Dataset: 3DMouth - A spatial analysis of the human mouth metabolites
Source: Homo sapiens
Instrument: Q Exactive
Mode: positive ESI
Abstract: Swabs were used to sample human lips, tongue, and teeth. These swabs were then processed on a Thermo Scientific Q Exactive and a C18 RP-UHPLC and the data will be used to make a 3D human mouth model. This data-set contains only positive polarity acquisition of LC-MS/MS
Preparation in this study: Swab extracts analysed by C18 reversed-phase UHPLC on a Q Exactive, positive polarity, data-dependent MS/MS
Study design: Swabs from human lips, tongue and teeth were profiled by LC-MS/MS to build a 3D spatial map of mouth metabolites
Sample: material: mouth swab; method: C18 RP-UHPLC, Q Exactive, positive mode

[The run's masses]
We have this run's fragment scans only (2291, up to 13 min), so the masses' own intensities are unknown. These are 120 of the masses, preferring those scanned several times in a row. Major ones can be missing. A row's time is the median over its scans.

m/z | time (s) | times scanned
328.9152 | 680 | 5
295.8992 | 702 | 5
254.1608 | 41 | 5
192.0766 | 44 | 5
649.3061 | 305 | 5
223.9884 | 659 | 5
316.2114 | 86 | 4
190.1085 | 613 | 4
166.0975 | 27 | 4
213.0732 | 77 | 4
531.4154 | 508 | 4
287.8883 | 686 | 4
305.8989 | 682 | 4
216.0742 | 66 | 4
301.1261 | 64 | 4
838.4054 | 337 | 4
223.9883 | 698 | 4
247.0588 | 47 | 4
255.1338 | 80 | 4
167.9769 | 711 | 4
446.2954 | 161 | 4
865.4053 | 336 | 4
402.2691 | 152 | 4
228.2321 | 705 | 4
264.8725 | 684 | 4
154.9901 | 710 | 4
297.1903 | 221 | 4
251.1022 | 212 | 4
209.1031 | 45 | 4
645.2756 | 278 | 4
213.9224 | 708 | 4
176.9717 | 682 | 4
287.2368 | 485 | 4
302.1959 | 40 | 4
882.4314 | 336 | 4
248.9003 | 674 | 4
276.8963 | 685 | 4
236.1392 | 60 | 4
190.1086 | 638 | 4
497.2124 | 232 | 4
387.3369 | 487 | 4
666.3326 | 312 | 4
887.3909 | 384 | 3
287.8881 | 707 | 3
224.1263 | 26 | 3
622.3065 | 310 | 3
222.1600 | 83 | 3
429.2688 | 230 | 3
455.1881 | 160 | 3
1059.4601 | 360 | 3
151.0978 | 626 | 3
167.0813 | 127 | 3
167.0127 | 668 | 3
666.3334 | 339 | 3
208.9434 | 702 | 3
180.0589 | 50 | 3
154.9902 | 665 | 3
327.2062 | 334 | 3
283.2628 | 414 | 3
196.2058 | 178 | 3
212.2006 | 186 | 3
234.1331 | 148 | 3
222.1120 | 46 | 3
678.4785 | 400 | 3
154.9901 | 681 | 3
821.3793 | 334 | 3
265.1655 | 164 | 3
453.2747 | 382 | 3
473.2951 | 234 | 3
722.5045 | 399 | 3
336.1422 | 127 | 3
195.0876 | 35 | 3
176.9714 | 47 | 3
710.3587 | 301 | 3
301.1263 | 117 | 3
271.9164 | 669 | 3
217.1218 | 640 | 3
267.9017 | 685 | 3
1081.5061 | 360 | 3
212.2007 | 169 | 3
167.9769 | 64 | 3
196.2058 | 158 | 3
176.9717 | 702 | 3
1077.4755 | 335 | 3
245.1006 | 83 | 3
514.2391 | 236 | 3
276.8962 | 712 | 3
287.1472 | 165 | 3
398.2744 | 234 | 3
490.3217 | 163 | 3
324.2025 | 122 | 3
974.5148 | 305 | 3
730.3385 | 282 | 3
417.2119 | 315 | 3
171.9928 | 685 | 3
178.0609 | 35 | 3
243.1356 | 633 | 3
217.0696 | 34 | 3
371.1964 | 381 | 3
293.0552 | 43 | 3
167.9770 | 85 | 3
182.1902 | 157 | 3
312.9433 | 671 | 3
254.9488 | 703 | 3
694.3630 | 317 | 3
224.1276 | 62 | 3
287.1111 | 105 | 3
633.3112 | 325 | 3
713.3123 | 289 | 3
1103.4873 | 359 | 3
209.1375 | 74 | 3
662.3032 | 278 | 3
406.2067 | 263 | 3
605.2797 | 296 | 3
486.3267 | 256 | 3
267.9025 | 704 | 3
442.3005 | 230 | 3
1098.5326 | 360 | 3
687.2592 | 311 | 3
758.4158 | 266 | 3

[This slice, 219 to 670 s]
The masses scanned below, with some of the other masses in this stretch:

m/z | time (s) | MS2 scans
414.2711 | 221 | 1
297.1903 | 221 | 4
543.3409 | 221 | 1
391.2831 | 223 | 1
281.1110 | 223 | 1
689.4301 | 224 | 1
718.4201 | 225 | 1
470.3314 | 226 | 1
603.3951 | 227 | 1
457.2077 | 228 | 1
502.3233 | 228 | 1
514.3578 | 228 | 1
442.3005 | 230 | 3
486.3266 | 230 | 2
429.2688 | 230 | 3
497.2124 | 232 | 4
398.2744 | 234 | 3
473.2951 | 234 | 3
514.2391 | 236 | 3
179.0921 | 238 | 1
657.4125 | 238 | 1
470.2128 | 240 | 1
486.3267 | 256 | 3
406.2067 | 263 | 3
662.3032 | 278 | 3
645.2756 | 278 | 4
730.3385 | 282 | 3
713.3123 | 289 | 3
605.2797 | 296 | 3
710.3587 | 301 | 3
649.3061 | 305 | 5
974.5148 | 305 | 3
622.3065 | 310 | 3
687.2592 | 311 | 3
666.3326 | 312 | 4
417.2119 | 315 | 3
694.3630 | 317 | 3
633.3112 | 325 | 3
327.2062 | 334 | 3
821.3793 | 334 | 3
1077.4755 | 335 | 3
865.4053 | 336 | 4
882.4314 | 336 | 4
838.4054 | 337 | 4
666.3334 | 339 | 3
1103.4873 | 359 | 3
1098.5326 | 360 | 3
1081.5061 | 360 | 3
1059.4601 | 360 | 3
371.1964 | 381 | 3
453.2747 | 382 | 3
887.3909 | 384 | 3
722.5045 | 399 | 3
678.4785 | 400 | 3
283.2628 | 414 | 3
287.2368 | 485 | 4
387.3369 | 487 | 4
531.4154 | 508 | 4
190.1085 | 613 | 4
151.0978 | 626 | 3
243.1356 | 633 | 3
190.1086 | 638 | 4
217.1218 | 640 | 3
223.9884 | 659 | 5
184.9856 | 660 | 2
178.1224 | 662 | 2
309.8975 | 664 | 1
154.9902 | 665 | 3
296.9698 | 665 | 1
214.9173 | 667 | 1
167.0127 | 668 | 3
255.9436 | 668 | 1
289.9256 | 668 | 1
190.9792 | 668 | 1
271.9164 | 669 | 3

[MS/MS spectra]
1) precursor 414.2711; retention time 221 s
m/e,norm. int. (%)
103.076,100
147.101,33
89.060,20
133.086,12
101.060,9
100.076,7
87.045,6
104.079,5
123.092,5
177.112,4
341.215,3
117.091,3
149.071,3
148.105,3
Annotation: By mass alone: 89.060 C4H9O2+, 87.045 C4H7O2+.

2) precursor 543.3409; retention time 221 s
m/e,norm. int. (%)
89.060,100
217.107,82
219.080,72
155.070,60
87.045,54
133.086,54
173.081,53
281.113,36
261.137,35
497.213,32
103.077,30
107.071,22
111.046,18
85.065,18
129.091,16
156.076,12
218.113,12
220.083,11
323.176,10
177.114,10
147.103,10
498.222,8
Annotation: By mass alone: 111.046 C6H7O2+, 107.071 C4H11O3+, 103.077 C5H11O2+, 89.060 C4H9O2+, 87.045 C4H7O2+.

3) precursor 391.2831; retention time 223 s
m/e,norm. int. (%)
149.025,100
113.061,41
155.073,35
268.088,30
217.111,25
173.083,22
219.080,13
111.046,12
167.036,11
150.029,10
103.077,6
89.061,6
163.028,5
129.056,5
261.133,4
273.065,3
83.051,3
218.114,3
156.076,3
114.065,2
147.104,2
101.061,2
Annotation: Ion formula probably C24H39O4+. Some main peaks are unassigned, so the spectrum may be mixed.

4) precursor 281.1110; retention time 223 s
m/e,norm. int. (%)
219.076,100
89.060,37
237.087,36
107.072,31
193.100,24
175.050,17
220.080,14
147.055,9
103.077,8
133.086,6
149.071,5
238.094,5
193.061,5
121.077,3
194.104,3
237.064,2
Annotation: By mass alone: 103.077 C5H11O2+, 89.060 C4H9O2+.

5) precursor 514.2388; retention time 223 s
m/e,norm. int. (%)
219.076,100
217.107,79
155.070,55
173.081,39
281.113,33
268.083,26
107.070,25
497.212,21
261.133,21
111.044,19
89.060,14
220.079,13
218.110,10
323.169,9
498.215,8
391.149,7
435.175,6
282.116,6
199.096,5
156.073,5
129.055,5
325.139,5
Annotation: Ion formula probably C23H36N3O10+. Estimated probability 0.53.
Annotated peaks:
- 497.212 = C23H33N2O10+
- 435.175 = C21H27N2O8+
- 325.139 = C15H21N2O6+
- 323.169 = C14H27O8+
- 281.113 = C13H17N2O5+
- 268.083 = C12H14NO6+
- 261.133 = C12H21O6+
- 219.076 = C11H11N2O3+
- 217.107 = C10H17O5+
- 199.096 = C10H15O4+
- 173.081 = C8H13O4+
- 129.055 = C6H9O3+
- 111.044 = C6H7O2+
- 107.070 = C4H11O3+
- 89.060 = C4H9O2+

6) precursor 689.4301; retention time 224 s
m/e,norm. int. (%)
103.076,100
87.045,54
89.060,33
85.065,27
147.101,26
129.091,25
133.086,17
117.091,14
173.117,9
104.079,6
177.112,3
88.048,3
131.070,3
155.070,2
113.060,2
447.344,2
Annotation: Ion formula probably C32H65O15+. Estimated probability 0.86.
Annotated peaks:
- 173.117 = C9H17O3+
- 147.101 = C7H15O3+
- 129.091 = C7H13O2+
- 117.091 = C6H13O2+
- 103.076 = C5H11O2+
- 89.060 = C4H9O2+
- 87.045 = C4H7O2+
- 85.065 = C5H9O+

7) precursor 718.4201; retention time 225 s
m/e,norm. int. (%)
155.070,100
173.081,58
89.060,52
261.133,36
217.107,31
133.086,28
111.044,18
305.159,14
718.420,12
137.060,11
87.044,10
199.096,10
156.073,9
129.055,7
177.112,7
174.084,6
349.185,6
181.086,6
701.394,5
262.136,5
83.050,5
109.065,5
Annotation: Ion C32H64NO16+, likely [M+NH4]+ of C32H60O16; structure open. Estimated probability 0.85.
Annotated peaks:
- 718.420 = C32H64NO16+ (precursor)
- 701.394 = C32H61O16+
- 349.185 = C16H29O8+
- 305.159 = C14H25O7+
- 261.133 = C12H21O6+
- 217.107 = C10H17O5+
- 199.096 = C10H15O4+
- 181.086 = C10H13O3+
- 177.112 = C8H17O4+
- 173.081 = C8H13O4+
- 137.060 = C8H9O2+
- 129.055 = C6H9O3+
- 111.044 = C6H7O2+
- 109.065 = C7H9O+
- 89.060 = C4H9O2+
- 87.044 = C4H7O2+
- 83.050 = C5H7O+

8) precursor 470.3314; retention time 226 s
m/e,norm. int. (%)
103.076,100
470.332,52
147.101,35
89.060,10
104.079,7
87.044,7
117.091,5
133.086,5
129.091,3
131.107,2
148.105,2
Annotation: Ion formula probably C22H48NO9+. This ion alone may not settle the call. Estimated probability 0.67.
Annotated peaks:
- 470.332 = C22H48NO9+ (precursor)
- 147.101 = C7H15O3+
- 117.091 = C6H13O2+
- 103.076 = C5H11O2+
- 89.060 = C4H9O2+
- 87.044 = C4H7O2+

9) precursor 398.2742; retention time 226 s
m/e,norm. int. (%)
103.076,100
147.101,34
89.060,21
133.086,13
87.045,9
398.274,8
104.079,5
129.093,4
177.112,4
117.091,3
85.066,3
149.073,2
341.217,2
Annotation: Tentatively C=CCOCCOCCOCCOCCOCCOCCOCCOC (C18H36O8, [M+NH4]+). Estimated probability 0.68. Likely class: Organooxygen compounds.
Candidates for C18H36O8 [M+NH4]+, with the chance of each:
- C=CCOCCOCCOCCOCCOCCOCCOCCOC: 0.68
- something else: 0.32
Annotated peaks:
- 398.274 = C18H40NO8+ (precursor)
- 147.101 = C7H15O3+
- 129.093 = C7H13O2+
- 103.076 = C5H11O2+
- 89.060 = C4H9O2+
- 87.045 = C4H7O2+

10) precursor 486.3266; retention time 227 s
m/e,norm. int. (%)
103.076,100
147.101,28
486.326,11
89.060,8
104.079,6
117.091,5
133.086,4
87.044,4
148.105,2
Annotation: Tentatively C=CCOCCOCCOCCOCCOCCOCCOCCOCCOCCOC (C22H44O10, [M+NH4]+). Estimated probability 0.59.
Candidates for C22H44O10 [M+NH4]+, with the chance of each:
- C=CCOCCOCCOCCOCCOCCOCCOCCOCCOCCOC: 0.59
- something else: 0.41
Annotated peaks:
- 486.326 = C22H48NO10+ (precursor)
- 147.101 = C7H15O3+
- 117.091 = C6H13O2+
- 103.076 = C5H11O2+
- 89.060 = C4H9O2+

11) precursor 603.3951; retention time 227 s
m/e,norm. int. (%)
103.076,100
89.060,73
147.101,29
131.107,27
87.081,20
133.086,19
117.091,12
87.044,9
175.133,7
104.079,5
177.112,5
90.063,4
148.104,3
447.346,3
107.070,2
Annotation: Ion formula probably C28H59O13+. Estimated probability 0.79. Likely class: Organooxygen compounds.
Annotated peaks:
- 177.112 = C8H17O4+
- 175.133 = C9H19O3+
- 147.101 = C7H15O3+
- 131.107 = C7H15O2+
- 117.091 = C6H13O2+
- 103.076 = C5H11O2+
- 89.060 = C4H9O2+
- 87.081 = C5H11O+
- 87.044 = C4H7O2+

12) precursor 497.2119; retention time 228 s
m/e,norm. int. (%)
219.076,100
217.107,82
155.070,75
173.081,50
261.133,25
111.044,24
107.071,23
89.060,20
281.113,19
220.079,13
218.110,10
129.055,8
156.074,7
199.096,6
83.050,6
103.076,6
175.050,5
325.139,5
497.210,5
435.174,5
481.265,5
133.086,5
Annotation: Probably not a sample metabolite as such: magnesium adduct ion, MgC17H37N4O9S+. Estimated probability 0.82.

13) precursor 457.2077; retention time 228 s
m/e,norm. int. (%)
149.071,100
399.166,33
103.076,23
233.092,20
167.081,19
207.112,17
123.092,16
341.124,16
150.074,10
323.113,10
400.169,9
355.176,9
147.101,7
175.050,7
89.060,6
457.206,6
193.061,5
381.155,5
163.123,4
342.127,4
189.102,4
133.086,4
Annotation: Ion formula probably C20H34NaO10+. This ion alone may not settle the call. Some main peaks are unassigned, so the spectrum may be mixed.

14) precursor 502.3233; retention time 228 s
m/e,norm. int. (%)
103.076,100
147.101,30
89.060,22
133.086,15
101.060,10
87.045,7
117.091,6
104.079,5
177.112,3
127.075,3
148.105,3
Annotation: Ion C22H48NO11+, likely [M+NH4]+ of C22H44O11; structure open. Estimated probability 0.87.
Candidates, with the chance of each:
- COCCOCCOCCOCCOCCOCCOCCOCCOCCOCC1CO1 as [M+NH4]+: 0.07
- COCCOCCOCCOCCOCCOCCOCCOCCOCCOCCOCN as [M+H]+: 0.07
- COCCOCCOCCOCCOCCOCCOCCOCCOCCOCCC=O as [M+NH4]+: 0.07
- COCCOCCOCCOCCOCCOCCOCCOCCOCCOCC(C)=O as [M+NH4]+: 0.04
- something else: 0.75
Annotated peaks:
- 147.101 = C7H15O3+
- 117.091 = C6H13O2+
- 103.076 = C5H11O2+
- 101.060 = C5H9O2+
- 89.060 = C4H9O2+
- 87.045 = C4H7O2+

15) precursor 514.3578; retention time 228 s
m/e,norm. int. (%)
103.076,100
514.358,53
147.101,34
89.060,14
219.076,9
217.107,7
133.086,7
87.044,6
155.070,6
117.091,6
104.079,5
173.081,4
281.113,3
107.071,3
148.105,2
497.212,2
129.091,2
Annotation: Ion formula probably C24H52NO10+. This ion alone may not settle the call. Estimated probability 0.65.
Annotated peaks:
- 514.358 = C24H52NO10+ (precursor)
- 217.107 = C10H17O5+
- 147.101 = C7H15O3+
- 117.091 = C6H13O2+
- 103.076 = C5H11O2+
- 89.060 = C4H9O2+
- 87.044 = C4H7O2+

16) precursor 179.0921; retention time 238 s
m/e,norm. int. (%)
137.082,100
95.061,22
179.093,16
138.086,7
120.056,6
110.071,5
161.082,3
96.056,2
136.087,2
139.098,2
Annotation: Ion C8H11N4O+, likely [M+H]+ of C8H10N4O; structure open. Estimated probability 0.90.
Annotated peaks:
- 179.093 = C8H11N4O+ (precursor)
- 137.082 = C6H9N4+
- 120.056 = C6H6N3+
- 110.071 = C5H8N3+
- 95.061 = C5H7N2+

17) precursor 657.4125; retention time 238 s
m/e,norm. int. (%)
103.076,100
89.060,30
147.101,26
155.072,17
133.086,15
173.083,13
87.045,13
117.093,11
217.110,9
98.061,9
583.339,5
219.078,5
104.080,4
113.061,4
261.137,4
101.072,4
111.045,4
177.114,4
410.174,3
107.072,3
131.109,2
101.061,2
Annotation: By mass alone: 117.093 C6H13O2+, 89.060 C4H9O2+, 87.045 C4H7O2+.

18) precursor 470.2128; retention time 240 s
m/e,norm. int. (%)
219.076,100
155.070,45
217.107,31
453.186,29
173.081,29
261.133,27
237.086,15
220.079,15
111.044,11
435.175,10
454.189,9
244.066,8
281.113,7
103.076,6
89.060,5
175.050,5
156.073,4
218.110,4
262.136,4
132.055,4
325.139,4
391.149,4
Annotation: Losses from the precursor: NH3 to 453.186. By mass alone: 89.060 C4H9O2+. Candidate ion formulas, none certain: C25H32N3O4S+, score 0.26; C19H33N3NaO9+, score 0.13.

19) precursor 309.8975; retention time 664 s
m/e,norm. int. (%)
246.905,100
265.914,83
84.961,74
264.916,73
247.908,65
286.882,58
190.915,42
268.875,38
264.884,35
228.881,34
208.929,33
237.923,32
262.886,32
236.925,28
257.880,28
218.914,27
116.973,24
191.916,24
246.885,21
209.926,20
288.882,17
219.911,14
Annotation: Likely inorganic or metal-containing ion. Estimated probability 0.80.

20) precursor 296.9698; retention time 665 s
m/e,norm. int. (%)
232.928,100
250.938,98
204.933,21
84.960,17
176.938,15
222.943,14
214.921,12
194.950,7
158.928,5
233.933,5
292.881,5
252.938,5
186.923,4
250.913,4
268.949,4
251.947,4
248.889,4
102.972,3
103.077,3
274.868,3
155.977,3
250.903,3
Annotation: Likely inorganic or metal-containing ion. Estimated probability 0.80.

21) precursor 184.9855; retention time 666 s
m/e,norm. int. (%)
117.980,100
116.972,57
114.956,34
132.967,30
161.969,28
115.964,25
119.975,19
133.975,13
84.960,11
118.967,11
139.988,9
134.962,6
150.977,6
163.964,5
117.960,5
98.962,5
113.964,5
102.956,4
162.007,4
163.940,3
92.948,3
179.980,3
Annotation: Likely inorganic or metal-containing ion. Estimated probability 0.80.

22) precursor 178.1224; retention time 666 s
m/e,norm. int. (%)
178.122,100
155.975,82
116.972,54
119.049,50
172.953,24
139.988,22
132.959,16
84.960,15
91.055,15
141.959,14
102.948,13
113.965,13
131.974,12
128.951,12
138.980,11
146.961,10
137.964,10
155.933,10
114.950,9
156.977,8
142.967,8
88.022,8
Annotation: Ion formula probably C11H16NO+. Some main peaks are unassigned, so the spectrum may be mixed.

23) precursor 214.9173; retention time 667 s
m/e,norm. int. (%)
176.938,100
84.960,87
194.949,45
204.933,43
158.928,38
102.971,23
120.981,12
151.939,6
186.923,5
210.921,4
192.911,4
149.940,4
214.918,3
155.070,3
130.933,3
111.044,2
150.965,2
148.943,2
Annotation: Likely inorganic or metal-containing ion. Estimated probability 0.80.

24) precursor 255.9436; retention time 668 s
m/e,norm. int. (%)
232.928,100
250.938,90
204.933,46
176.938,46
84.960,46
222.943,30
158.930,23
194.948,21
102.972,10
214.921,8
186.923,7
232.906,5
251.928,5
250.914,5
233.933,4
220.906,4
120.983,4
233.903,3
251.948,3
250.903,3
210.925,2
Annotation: Likely inorganic or metal-containing ion. Estimated probability 0.80.

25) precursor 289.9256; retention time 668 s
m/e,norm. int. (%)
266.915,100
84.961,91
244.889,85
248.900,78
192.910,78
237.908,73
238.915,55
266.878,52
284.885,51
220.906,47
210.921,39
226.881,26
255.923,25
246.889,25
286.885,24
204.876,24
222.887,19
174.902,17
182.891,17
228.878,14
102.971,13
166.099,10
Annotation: Likely inorganic or metal-containing ion. Estimated probability 0.80.

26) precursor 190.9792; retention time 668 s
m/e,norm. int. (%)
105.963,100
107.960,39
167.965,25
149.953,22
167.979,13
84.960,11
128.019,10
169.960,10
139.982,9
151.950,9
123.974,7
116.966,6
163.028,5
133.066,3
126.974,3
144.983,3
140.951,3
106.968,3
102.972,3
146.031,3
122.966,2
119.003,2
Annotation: Likely inorganic or metal-containing ion. Estimated probability 0.80.

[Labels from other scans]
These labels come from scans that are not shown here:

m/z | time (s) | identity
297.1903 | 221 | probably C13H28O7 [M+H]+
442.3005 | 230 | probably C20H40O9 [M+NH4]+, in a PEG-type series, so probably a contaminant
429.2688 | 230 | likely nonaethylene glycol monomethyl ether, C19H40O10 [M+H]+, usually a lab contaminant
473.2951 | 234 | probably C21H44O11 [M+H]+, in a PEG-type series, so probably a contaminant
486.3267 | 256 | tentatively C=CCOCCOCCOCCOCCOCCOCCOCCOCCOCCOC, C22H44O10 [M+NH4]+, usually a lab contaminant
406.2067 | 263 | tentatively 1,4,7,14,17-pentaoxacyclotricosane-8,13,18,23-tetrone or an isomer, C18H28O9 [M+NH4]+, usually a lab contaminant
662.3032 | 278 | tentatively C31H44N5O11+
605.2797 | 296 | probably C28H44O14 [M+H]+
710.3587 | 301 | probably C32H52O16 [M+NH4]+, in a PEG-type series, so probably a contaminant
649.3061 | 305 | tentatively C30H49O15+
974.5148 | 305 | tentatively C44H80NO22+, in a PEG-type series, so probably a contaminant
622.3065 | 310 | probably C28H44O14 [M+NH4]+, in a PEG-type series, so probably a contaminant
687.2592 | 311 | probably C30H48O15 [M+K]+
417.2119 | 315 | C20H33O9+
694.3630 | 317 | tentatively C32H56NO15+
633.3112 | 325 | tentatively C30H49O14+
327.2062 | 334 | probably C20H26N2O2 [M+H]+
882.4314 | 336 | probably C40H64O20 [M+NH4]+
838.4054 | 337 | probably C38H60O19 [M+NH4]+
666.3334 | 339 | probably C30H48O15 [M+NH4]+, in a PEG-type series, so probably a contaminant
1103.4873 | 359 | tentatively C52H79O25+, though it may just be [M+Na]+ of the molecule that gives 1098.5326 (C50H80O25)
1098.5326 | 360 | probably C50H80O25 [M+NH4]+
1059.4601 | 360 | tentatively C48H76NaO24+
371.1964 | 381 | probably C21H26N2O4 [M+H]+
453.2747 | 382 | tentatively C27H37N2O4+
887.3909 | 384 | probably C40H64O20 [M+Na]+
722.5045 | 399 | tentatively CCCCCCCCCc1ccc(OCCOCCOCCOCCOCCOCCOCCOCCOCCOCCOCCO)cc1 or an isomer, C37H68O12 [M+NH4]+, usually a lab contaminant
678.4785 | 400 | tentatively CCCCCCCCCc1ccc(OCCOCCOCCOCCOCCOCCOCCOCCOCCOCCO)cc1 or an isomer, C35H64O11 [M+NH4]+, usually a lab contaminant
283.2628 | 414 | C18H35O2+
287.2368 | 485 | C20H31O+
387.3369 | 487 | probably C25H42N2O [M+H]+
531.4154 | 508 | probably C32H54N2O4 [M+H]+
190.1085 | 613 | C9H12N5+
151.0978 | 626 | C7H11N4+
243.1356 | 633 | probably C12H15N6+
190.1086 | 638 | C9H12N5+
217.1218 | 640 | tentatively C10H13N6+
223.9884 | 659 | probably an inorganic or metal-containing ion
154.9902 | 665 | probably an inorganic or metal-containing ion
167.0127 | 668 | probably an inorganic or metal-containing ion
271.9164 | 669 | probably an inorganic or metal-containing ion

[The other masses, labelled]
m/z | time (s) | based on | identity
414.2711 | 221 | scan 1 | unknown
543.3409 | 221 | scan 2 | unknown
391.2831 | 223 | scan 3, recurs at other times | tentatively C24H39O4+ (the spectrum may be mixed) (perhaps background, or a peak's tail)
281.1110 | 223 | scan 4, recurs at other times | unknown (perhaps background, or a peak's tail)
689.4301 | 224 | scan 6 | tentatively C32H65O15+, in a PEG-type series, so probably a contaminant
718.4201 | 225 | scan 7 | probably C32H60O16 [M+NH4]+, in a PEG-type series, so probably a contaminant
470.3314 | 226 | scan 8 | tentatively C22H48NO9+, in a PEG-type series, so probably a contaminant
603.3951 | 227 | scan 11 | tentatively C28H59O13+
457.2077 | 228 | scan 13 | tentatively C20H34NaO10+ (the spectrum may be mixed)
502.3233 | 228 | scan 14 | probably C22H44O11 [M+NH4]+
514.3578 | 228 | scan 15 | tentatively C24H52NO10+, in a PEG-type series, so probably a contaminant
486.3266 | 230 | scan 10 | tentatively C=CCOCCOCCOCCOCCOCCOCCOCCOCCOCCOC, C22H44O10 [M+NH4]+, usually a lab contaminant
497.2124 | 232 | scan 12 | probably a magnesium adduct ion
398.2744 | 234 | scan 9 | tentatively C=CCOCCOCCOCCOCCOCCOCCOCCOC, C18H36O8 [M+NH4]+, usually a lab contaminant
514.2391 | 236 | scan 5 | tentatively C23H36N3O10+
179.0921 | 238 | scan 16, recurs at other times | probably C8H10N4O [M+H]+ (perhaps background, or a peak's tail)
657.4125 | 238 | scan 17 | unknown
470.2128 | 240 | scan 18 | unknown
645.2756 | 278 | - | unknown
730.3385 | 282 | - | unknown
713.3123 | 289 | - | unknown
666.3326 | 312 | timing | probably [M+NH4]+ of the molecule that gives 687.2592 (C30H48O15)
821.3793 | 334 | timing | probably [M+H]+ of the molecule that gives 838.4054 (C38H60O19)
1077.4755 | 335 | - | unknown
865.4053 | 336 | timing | probably [M+H]+ of the molecule that gives 882.4314 (C40H64O20)
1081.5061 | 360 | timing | probably [M+H]+ of the molecule that gives 1098.5326 (C50H80O25)
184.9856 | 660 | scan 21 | probably an inorganic or metal-containing ion
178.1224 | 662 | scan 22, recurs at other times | tentatively C11H16NO+ (the spectrum may be mixed) (perhaps background, or a peak's tail)
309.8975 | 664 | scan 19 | probably an inorganic or metal-containing ion
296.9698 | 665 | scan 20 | probably an inorganic or metal-containing ion
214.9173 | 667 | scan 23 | probably an inorganic or metal-containing ion
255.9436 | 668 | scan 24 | probably an inorganic or metal-containing ion
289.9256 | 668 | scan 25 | probably an inorganic or metal-containing ion
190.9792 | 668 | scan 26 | probably an inorganic or metal-containing ion

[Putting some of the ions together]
- At 311 s, 2 masses probably come from one molecule, C30H48O15: 687.2592 [M+K]+ and 666.3326 [M+NH4]+.
- At 336 s, 2 masses probably come from one molecule, C40H64O20: 882.4314 [M+NH4]+ and 865.4053 [M+H]+.
- At 337 s, 2 masses probably come from one molecule, C38H60O19: 838.4054 [M+NH4]+ and 821.3793 [M+H]+.
- At 360 s, 2 masses probably come from one molecule, C50H80O25: 1098.5326 [M+NH4]+ and 1081.5061 [M+H]+.